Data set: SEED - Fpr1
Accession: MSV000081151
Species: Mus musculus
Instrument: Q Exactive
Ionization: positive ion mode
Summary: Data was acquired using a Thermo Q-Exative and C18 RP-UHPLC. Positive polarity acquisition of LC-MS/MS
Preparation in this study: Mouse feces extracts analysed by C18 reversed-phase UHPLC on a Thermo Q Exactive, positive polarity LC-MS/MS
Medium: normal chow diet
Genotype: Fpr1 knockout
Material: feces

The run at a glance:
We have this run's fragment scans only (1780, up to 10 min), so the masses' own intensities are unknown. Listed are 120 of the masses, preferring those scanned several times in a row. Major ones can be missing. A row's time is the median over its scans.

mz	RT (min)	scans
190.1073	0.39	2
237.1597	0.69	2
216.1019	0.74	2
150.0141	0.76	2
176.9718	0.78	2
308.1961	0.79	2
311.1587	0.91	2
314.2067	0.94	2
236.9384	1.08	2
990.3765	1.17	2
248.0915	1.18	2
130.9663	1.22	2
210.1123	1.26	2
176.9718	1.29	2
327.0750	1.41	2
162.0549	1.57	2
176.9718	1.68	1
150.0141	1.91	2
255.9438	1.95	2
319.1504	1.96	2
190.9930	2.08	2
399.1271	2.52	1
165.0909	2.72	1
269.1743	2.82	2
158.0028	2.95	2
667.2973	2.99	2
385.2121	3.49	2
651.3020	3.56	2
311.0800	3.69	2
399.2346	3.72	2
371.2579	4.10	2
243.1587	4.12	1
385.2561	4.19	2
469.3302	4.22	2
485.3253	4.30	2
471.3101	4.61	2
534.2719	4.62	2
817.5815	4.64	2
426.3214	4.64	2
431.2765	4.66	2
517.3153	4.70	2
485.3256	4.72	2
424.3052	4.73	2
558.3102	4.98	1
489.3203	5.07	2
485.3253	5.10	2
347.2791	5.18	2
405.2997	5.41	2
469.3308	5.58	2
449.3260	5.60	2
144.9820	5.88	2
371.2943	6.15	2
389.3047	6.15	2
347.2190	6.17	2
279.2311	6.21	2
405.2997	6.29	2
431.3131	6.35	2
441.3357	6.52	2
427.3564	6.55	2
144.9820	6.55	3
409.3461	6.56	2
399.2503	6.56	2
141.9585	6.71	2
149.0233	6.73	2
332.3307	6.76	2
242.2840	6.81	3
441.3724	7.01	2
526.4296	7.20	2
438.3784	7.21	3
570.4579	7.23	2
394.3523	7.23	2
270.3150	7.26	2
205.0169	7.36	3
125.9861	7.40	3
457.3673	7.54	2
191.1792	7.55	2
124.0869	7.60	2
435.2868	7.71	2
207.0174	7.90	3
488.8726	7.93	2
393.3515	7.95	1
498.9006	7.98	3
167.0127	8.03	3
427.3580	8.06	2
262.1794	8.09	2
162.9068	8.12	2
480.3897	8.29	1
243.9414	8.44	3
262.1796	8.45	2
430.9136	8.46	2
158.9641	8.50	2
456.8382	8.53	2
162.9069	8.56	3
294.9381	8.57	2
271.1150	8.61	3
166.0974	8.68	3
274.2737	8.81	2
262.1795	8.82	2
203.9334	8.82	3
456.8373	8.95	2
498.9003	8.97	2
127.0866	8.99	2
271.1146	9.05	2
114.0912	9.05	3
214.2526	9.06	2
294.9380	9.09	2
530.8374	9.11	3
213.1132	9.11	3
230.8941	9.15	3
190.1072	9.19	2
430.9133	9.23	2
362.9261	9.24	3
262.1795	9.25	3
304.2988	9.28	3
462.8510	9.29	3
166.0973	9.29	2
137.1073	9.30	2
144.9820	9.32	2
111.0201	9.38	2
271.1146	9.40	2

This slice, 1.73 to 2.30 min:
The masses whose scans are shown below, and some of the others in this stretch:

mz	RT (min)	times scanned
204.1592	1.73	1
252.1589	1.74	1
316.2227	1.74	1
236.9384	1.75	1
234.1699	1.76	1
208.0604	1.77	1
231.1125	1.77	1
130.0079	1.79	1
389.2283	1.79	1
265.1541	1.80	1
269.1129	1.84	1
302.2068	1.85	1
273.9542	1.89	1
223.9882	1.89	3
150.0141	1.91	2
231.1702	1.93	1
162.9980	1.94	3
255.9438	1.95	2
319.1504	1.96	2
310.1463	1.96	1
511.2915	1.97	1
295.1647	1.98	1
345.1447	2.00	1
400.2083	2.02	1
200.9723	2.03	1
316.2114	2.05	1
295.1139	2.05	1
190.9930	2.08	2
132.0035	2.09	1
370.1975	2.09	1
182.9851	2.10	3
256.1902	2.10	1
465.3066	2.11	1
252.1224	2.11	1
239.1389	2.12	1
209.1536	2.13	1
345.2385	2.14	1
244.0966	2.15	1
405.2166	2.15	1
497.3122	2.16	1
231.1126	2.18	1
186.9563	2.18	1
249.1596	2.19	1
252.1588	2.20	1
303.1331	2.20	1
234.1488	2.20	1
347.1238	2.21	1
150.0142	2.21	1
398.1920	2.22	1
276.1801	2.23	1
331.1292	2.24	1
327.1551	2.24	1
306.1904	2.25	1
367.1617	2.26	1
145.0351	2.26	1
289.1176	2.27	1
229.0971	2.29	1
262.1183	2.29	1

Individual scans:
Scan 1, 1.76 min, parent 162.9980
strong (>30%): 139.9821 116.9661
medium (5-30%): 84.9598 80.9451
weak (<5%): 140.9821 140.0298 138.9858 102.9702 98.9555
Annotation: Reads as inorganic or metal-containing ion. (p = 0.80)

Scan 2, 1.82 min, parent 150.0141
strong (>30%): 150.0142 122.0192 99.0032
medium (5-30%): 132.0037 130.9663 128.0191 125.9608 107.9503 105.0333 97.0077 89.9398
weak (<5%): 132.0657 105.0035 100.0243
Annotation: Neutral losses: H2O to 132.0037, CO to 122.0192.

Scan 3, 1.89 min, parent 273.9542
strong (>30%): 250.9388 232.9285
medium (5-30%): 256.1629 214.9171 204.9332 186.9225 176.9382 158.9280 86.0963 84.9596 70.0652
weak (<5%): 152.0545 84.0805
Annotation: Reads as inorganic or metal-containing ion. (p = 0.80)

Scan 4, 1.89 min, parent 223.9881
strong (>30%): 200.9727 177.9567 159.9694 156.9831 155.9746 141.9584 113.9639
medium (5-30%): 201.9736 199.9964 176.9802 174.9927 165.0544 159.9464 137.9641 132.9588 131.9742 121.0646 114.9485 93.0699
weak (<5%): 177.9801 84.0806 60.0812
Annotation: Reads as inorganic or metal-containing ion. (p = 0.80)

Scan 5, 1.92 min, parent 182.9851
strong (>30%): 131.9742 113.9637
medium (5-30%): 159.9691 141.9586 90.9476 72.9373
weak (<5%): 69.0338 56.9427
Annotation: Reads as inorganic or metal-containing ion. (p = 0.80)

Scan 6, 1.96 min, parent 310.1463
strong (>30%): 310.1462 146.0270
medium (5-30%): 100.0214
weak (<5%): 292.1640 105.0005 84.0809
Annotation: Candidate ion formulas, none certain: C16H24NO3S+ 0.56. The first would be C16H23NO3S as [M+H]+. If C16H24NO3S+: fragment formulas: 146.0270 C5H8NO2S+, 100.0214 C4H6NS+, 84.0809 C5H10N+.

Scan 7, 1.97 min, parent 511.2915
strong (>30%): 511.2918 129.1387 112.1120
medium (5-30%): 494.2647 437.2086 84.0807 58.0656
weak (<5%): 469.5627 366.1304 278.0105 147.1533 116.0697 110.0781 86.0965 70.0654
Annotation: Low-mass fragments fit 129.1387 C7H17N2+, 112.1120 C7H14N+, 84.0807 C5H10N+, 70.0654 C4H8N+, 58.0656 C3H8N+. Candidate ion formulas, none certain: C28H39N4O5+ 0.47.

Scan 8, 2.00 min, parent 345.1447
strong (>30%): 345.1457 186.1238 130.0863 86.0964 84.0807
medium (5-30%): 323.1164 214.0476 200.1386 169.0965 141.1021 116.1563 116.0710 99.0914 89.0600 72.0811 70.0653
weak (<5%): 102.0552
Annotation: Tentative composition C18H21N2O5+. This spectrum alone may not be enough to confirm it. (p = 0.68).
Peak assignments:
- 70.0653 = C4H8N+
- 72.0811 = C4H10N+
- 84.0807 = C5H10N+
- 86.0964 = C5H12N+
- 99.0914 = C5H11N2+
- 102.0552 = C4H8NO2+
- 116.0710 = C5H10NO2+
- 130.0863 = C6H12NO2+
- 141.1021 = C7H13N2O+
- 169.0965 = C8H13N2O2+ (loss of C10H8O3)
- 345.1457 = precursor
Structure candidates for C18H20N2O5 [M+H]+, most likely first:
- Tyr-Tyr, NC(Cc1ccc(O)cc1)C(=O)NC(Cc1ccc(O)cc1)C(=O)O: 53%
- none of these: 47%

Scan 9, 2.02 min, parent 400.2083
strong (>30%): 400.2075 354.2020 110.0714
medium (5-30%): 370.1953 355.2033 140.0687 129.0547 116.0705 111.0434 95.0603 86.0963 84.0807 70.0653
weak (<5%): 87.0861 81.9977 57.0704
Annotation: Neutral losses: CH2O2 to 354.2020. Low-mass fragments fit 129.0547 C6H9O3+, 116.0705 C5H10NO2+, 110.0714 C5H8N3+, 95.0603 C5H7N2+, 86.0963 C5H12N+, 84.0807 C5H10N+, 70.0653 C4H8N+, 57.0704 C4H9+. Candidate ion formulas, none certain: C18H30N3O7+ 0.17.

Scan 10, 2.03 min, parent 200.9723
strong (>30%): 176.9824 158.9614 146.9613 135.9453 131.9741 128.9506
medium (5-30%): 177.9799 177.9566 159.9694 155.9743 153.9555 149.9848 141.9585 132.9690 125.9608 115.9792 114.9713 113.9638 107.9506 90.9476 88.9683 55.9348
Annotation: Probably not a sample metabolite as such: iron adduct ion, FeC5H7NO4+. (p = 0.97)

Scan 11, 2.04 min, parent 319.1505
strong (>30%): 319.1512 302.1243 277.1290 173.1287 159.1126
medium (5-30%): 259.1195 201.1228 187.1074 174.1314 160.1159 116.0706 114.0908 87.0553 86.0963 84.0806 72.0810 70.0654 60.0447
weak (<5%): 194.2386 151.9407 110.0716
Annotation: Tentative composition C14H19N6O3+. A better scan would help confirm this. (p = 0.71).
Peak assignments:
- 60.0447 = C2H6NO+
- 70.0654 = C4H8N+
- 72.0810 = C4H10N+
- 84.0806 = C5H10N+
- 86.0963 = C5H12N+
- 87.0553 = C3H7N2O+
- 110.0716 = C5H8N3+
- 114.0908 = C6H12NO+
- 116.0706 = C5H10NO2+
- 159.1126 = C7H15N2O2+ (loss of C7H4N4O)
- 187.1074 = C8H15N2O3+ (loss of C6H4N4)
- 259.1195 = C13H15N4O2+ (loss of CH4N2O)
- 277.1290 = C13H17N4O3+ (loss of CH2N2)
- 302.1243 = C14H16N5O3+ (loss of NH3)
- 319.1512 = precursor

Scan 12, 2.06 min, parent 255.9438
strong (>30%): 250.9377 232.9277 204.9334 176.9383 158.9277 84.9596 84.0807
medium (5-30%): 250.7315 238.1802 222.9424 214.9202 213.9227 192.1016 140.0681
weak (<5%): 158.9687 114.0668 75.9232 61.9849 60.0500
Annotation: Reads as inorganic or metal-containing ion. (p = 0.80)

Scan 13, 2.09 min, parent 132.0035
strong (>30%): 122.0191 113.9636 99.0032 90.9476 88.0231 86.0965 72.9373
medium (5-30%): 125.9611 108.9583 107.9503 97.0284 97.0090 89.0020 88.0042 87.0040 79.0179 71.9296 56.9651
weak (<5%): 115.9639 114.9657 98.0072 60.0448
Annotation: No confident match or formula.

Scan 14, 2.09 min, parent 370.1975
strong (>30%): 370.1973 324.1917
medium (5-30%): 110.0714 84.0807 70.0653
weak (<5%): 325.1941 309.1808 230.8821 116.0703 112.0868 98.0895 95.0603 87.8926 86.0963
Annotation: Ion C17H28N3O6+, likely [M+H]+ of C17H27N3O6; structure open. (p = 0.86). Class: Carboxylic acids and derivatives.
Peak assignments:
- 70.0653 = C4H8N+
- 84.0807 = C5H10N+
- 86.0963 = C5H12N+
- 95.0603 = C5H7N2+
- 110.0714 = C5H8N3+
- 112.0868 = C5H10N3+
- 116.0703 = C5H10NO2+
- 309.1808 = C16H25N2O4+ (loss of CH3NO2)
- 324.1917 = C16H26N3O4+ (loss of CH2O2)
- 370.1973 = precursor
Structure candidates for C17H27N3O6 [M+H]+, most likely first:
- O=C(O)CCCCCCCCC(O)C(=O)NC(Cc1cnc[nH]1)C(=O)O (in silico): 9%
- O=C(O)CCCCCCCC(O)CC(=O)NC(Cc1cnc[nH]1)C(=O)O (in silico): 5%
- none of these: 86%

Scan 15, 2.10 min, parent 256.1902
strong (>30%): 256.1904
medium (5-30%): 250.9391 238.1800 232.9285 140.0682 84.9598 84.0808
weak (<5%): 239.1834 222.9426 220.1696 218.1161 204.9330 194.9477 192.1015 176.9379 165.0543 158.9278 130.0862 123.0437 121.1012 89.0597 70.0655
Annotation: The ion is C14H26NO3+. A better scan would help confirm this.

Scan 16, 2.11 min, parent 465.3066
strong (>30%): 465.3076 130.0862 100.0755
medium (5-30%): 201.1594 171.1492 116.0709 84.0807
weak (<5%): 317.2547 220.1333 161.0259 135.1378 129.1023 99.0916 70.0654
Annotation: Ion C24H41N4O5+, likely [M+H]+ of C24H40N4O5; structure open. A better scan would help confirm this. (p = 0.71).
Peak assignments:
- 70.0654 = C4H8N+
- 84.0807 = C5H10N+
- 100.0755 = C5H10NO+
- 116.0709 = C5H10NO2+
- 129.1023 = C6H13N2O+
- 130.0862 = C6H12NO2+
- 171.1492 = C9H19N2O+
- 201.1594 = C10H21N2O2+
- 220.1333 = C13H18NO2+
- 465.3076 = precursor

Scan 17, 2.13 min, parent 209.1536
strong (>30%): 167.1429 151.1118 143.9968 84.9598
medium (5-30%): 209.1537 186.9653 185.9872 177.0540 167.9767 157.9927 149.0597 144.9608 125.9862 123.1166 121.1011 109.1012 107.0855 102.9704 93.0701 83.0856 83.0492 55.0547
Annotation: Tentative composition C13H21O2+. Much of the strong signal is not assigned to this ion.

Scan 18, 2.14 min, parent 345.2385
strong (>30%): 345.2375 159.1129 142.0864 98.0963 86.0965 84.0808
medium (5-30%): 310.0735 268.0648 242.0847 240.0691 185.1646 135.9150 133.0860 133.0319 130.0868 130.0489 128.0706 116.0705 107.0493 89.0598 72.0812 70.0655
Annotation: Low-mass fragments fit 159.1129 C7H15N2O2+, 142.0864 C7H12NO2+, 133.0860 C6H13O3+, 130.0868 C6H12NO2+, 128.0706 C6H10NO2+, 116.0705 C5H10NO2+, 107.0493 C7H7O+, 98.0963 C6H12N+, 89.0598 C4H9O2+, 86.0965 C5H12N+, 84.0808 C5H10N+, 72.0812 C4H10N+, 70.0655 C4H8N+. Candidate ion formulas, none certain: C17H33N2O5+ 0.26.

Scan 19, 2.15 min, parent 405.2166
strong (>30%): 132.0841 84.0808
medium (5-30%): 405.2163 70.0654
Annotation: Low-mass fragments fit 84.0808 C5H10N+, 70.0654 C4H8N+. Candidate ion formulas, none certain: C17H33N4O5S+ 0.16.

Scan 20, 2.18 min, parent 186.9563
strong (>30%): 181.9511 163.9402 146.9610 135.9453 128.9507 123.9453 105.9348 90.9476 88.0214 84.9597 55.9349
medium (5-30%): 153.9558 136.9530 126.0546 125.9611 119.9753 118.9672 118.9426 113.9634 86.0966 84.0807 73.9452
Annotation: Reads as inorganic or metal-containing ion. (p = 0.80)

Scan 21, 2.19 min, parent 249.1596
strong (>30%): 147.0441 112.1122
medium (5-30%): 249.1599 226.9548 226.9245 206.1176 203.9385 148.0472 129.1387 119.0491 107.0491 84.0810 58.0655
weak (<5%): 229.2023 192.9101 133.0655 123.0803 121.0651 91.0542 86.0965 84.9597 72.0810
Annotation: Tentative composition C14H21N2O2+. (p = 0.74).
Peak assignments:
- 58.0655 = C3H8N+ (loss of C11H13NO2)
- 72.0810 = C4H10N+ (loss of C10H11NO2)
- 84.0810 = C5H10N+ (loss of C9H11NO2)
- 86.0965 = C5H12N+ (loss of C9H9NO2)
- 91.0542 = C7H7+ (loss of C7H14N2O2)
- 107.0491 = C7H7O+ (loss of C7H14N2O)
- 112.1122 = C7H14N+ (loss of C7H7NO2)
- 119.0491 = C8H7O+ (loss of C6H14N2O)
- 121.0651 = C8H9O+ (loss of C6H12N2O)
- 129.1387 = C7H17N2+ (loss of C7H4O2)
- 133.0655 = C9H9O+ (loss of C5H12N2O)
- 147.0441 = C9H7O2+ (loss of C5H14N2)
- 206.1176 = C12H16NO2+ (loss of C2H5N)
- 249.1599 = precursor
Structure candidates for C14H20N2O2 [M+H]+, most likely first:
- Coumaroylcadaverine, NCCCCCNC(=O)C=Cc1ccc(O)cc1: 29%
- Piridocaine, Nc1ccccc1C(=O)OCCC1CCCCN1: 5%
- CNCCCCNC(=O)C=Cc1ccc(O)cc1 (in silico): 4%
- none of these: 62%

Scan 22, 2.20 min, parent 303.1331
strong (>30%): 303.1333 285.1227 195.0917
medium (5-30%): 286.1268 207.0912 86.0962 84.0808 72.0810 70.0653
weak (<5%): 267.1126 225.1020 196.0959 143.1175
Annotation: [M+H]+ of C16H18N2O4; best candidate, uncertain: Aspergillspin B, OCC(O)C(O)CC(O)c1nccc2c1[nH]c1ccccc12. (p = 0.67).
Peak assignments:
- 70.0653 = C4H8N+
- 72.0810 = C4H10N+
- 84.0808 = C5H10N+
- 86.0962 = C5H12N+
- 195.0917 = C13H11N2+ (loss of C3H8O4)
- 207.0912 = C14H11N2+
- 267.1126 = C16H15N2O2+ (loss of 2 H2O)
- 285.1227 = C16H17N2O3+ (loss of H2O)
- 303.1333 = precursor
Structure candidates for C16H18N2O4 [M+H]+, most likely first:
- Aspergillspin B, OCC(O)C(O)CC(O)c1nccc2c1[nH]c1ccccc12: 67%
- none of these: 33%

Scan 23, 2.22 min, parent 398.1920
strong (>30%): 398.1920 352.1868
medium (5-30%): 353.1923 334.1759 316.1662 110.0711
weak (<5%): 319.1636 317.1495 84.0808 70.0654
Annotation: Tentative composition C18H28N3O7+. (p = 0.64).
Peak assignments:
- 70.0654 = C4H8N+
- 84.0808 = C5H10N+
- 110.0711 = C5H8N3+
- 316.1662 = C17H22N3O3+
- 317.1495 = C17H21N2O4+
- 334.1759 = C17H24N3O4+ (loss of CH2O2 + H2O)
- 352.1868 = C17H26N3O5+ (loss of CH2O2)
- 398.1920 = precursor

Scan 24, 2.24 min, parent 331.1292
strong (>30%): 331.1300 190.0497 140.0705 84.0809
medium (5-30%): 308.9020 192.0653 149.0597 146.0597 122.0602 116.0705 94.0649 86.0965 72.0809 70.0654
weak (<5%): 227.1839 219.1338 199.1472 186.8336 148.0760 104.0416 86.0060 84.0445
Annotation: Low-mass fragments fit 140.0705 C7H10NO2+, 122.0602 C7H8NO+, 116.0705 C5H10NO2+, 94.0649 C6H8N+, 86.0965 C5H12N+, 84.0809 C5H10N+, 72.0809 C4H10N+, 70.0654 C4H8N+. Candidate ion formulas, none certain: C17H19N2O5+ 0.27.

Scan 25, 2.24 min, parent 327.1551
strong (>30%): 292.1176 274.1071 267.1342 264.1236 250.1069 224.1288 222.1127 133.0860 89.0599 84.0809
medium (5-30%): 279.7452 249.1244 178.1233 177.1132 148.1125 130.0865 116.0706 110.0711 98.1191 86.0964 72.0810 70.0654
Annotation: Tentative composition C15H23N2O6+. Another ion of the same compound would help confirm this. (p = 0.61).
Peak assignments:
- 70.0654 = C4H8N+
- 72.0810 = C4H10N+
- 84.0809 = C5H10N+
- 86.0964 = C5H12N+
- 89.0599 = C4H9O2+
- 116.0706 = C5H10NO2+
- 130.0865 = C6H12NO2+ (loss of C9H11NO4)
- 133.0860 = C6H13O3+ (loss of C9H10N2O3)
- 148.1125 = C10H14N+ (loss of C5H9NO6)
- 178.1233 = C11H16NO+ (loss of C4H7NO5)
- 222.1127 = C12H16NO3+ (loss of C3H7NO3)
- 224.1288 = C12H18NO3+ (loss of C3H5NO3)
- 249.1244 = C13H17N2O3+ (loss of C2H6O3)
- 250.1069 = C13H16NO4+ (loss of C2H7NO2)
- 264.1236 = C14H18NO4+ (loss of CH5NO2)
- 267.1342 = C13H19N2O4+ (loss of C2H4O2)
- 274.1071 = C15H16NO4+ (loss of 2 H2O + NH3)
- 292.1176 = C15H18NO5+ (loss of H2O + NH3)

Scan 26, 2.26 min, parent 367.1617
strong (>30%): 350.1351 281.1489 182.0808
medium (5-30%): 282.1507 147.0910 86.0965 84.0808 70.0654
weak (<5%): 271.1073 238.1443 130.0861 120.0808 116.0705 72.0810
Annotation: Neutral losses: NH3 to 350.1351. Candidate ion formulas, none certain: C19H24N2NaO4+ 0.57; C16H23N4O6+ 0.25. The first would be C19H24N2O4 as [M+Na]+. If C19H24N2NaO4+: assigned product ions: 350.1351 C19H21NNaO4+, 281.1489 C14H21N2O4+, 271.1073 C15H15N2O3+, 182.0808 C9H12NO3+, 147.0910 C9H11N2+, 116.0705 C5H10NO2+, 86.0965 C5H12N+, 84.0808 C5H10N+, 70.0654 C4H8N+.

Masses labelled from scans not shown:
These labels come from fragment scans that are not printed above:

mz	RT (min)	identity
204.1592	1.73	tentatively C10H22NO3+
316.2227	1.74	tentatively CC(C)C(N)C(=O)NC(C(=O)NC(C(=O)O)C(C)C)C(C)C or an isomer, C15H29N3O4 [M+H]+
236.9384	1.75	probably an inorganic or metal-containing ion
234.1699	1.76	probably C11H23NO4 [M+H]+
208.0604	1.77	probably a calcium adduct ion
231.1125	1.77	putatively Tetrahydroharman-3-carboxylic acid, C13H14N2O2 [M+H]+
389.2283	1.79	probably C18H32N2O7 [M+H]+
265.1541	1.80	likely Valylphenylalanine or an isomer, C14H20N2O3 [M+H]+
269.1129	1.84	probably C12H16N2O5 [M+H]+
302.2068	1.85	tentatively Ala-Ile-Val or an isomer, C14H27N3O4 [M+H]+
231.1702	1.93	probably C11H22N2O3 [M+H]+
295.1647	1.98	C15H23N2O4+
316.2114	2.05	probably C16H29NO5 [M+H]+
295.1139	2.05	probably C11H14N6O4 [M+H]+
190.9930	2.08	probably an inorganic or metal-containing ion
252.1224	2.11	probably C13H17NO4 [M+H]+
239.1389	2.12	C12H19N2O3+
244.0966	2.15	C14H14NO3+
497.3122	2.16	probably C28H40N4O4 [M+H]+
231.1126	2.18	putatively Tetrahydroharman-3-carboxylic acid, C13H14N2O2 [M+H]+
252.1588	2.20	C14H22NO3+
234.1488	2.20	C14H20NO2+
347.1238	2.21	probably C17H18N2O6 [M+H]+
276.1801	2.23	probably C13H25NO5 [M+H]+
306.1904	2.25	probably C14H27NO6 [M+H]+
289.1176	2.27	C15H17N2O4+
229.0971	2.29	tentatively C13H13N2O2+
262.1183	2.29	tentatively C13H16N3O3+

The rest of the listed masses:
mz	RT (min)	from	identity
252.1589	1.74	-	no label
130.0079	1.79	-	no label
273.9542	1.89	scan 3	probably an inorganic or metal-containing ion
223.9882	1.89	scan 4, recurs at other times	probably an inorganic or metal-containing ion (perhaps background, or a peak's tail)
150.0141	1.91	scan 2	no label
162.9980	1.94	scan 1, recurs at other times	probably an inorganic or metal-containing ion (perhaps background, or a peak's tail)
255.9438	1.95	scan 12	probably an inorganic or metal-containing ion
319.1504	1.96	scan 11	tentatively C14H19N6O3+
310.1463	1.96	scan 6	no label
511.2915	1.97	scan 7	no label
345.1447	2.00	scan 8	tentatively C18H21N2O5+
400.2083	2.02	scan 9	no label
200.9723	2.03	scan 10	probably an iron adduct ion
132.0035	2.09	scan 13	no label
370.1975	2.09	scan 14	probably C17H27N3O6 [M+H]+
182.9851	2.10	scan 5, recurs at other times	probably an inorganic or metal-containing ion (perhaps background, or a peak's tail)
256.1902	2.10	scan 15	probably C14H26NO3+
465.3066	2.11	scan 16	probably C24H40N4O5 [M+H]+
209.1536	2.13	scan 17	tentatively C13H21O2+ (the spectrum may be mixed)
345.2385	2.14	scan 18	no label
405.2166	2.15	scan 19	no label
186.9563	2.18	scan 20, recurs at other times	probably an inorganic or metal-containing ion (perhaps background, or a peak's tail)
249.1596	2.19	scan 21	tentatively C14H21N2O2+
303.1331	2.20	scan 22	tentatively Aspergillspin B, C16H18N2O4 [M+H]+
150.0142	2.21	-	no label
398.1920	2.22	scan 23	tentatively C18H28N3O7+
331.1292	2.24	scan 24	no label
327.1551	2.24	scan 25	tentatively C15H23N2O6+
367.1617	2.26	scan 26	no label
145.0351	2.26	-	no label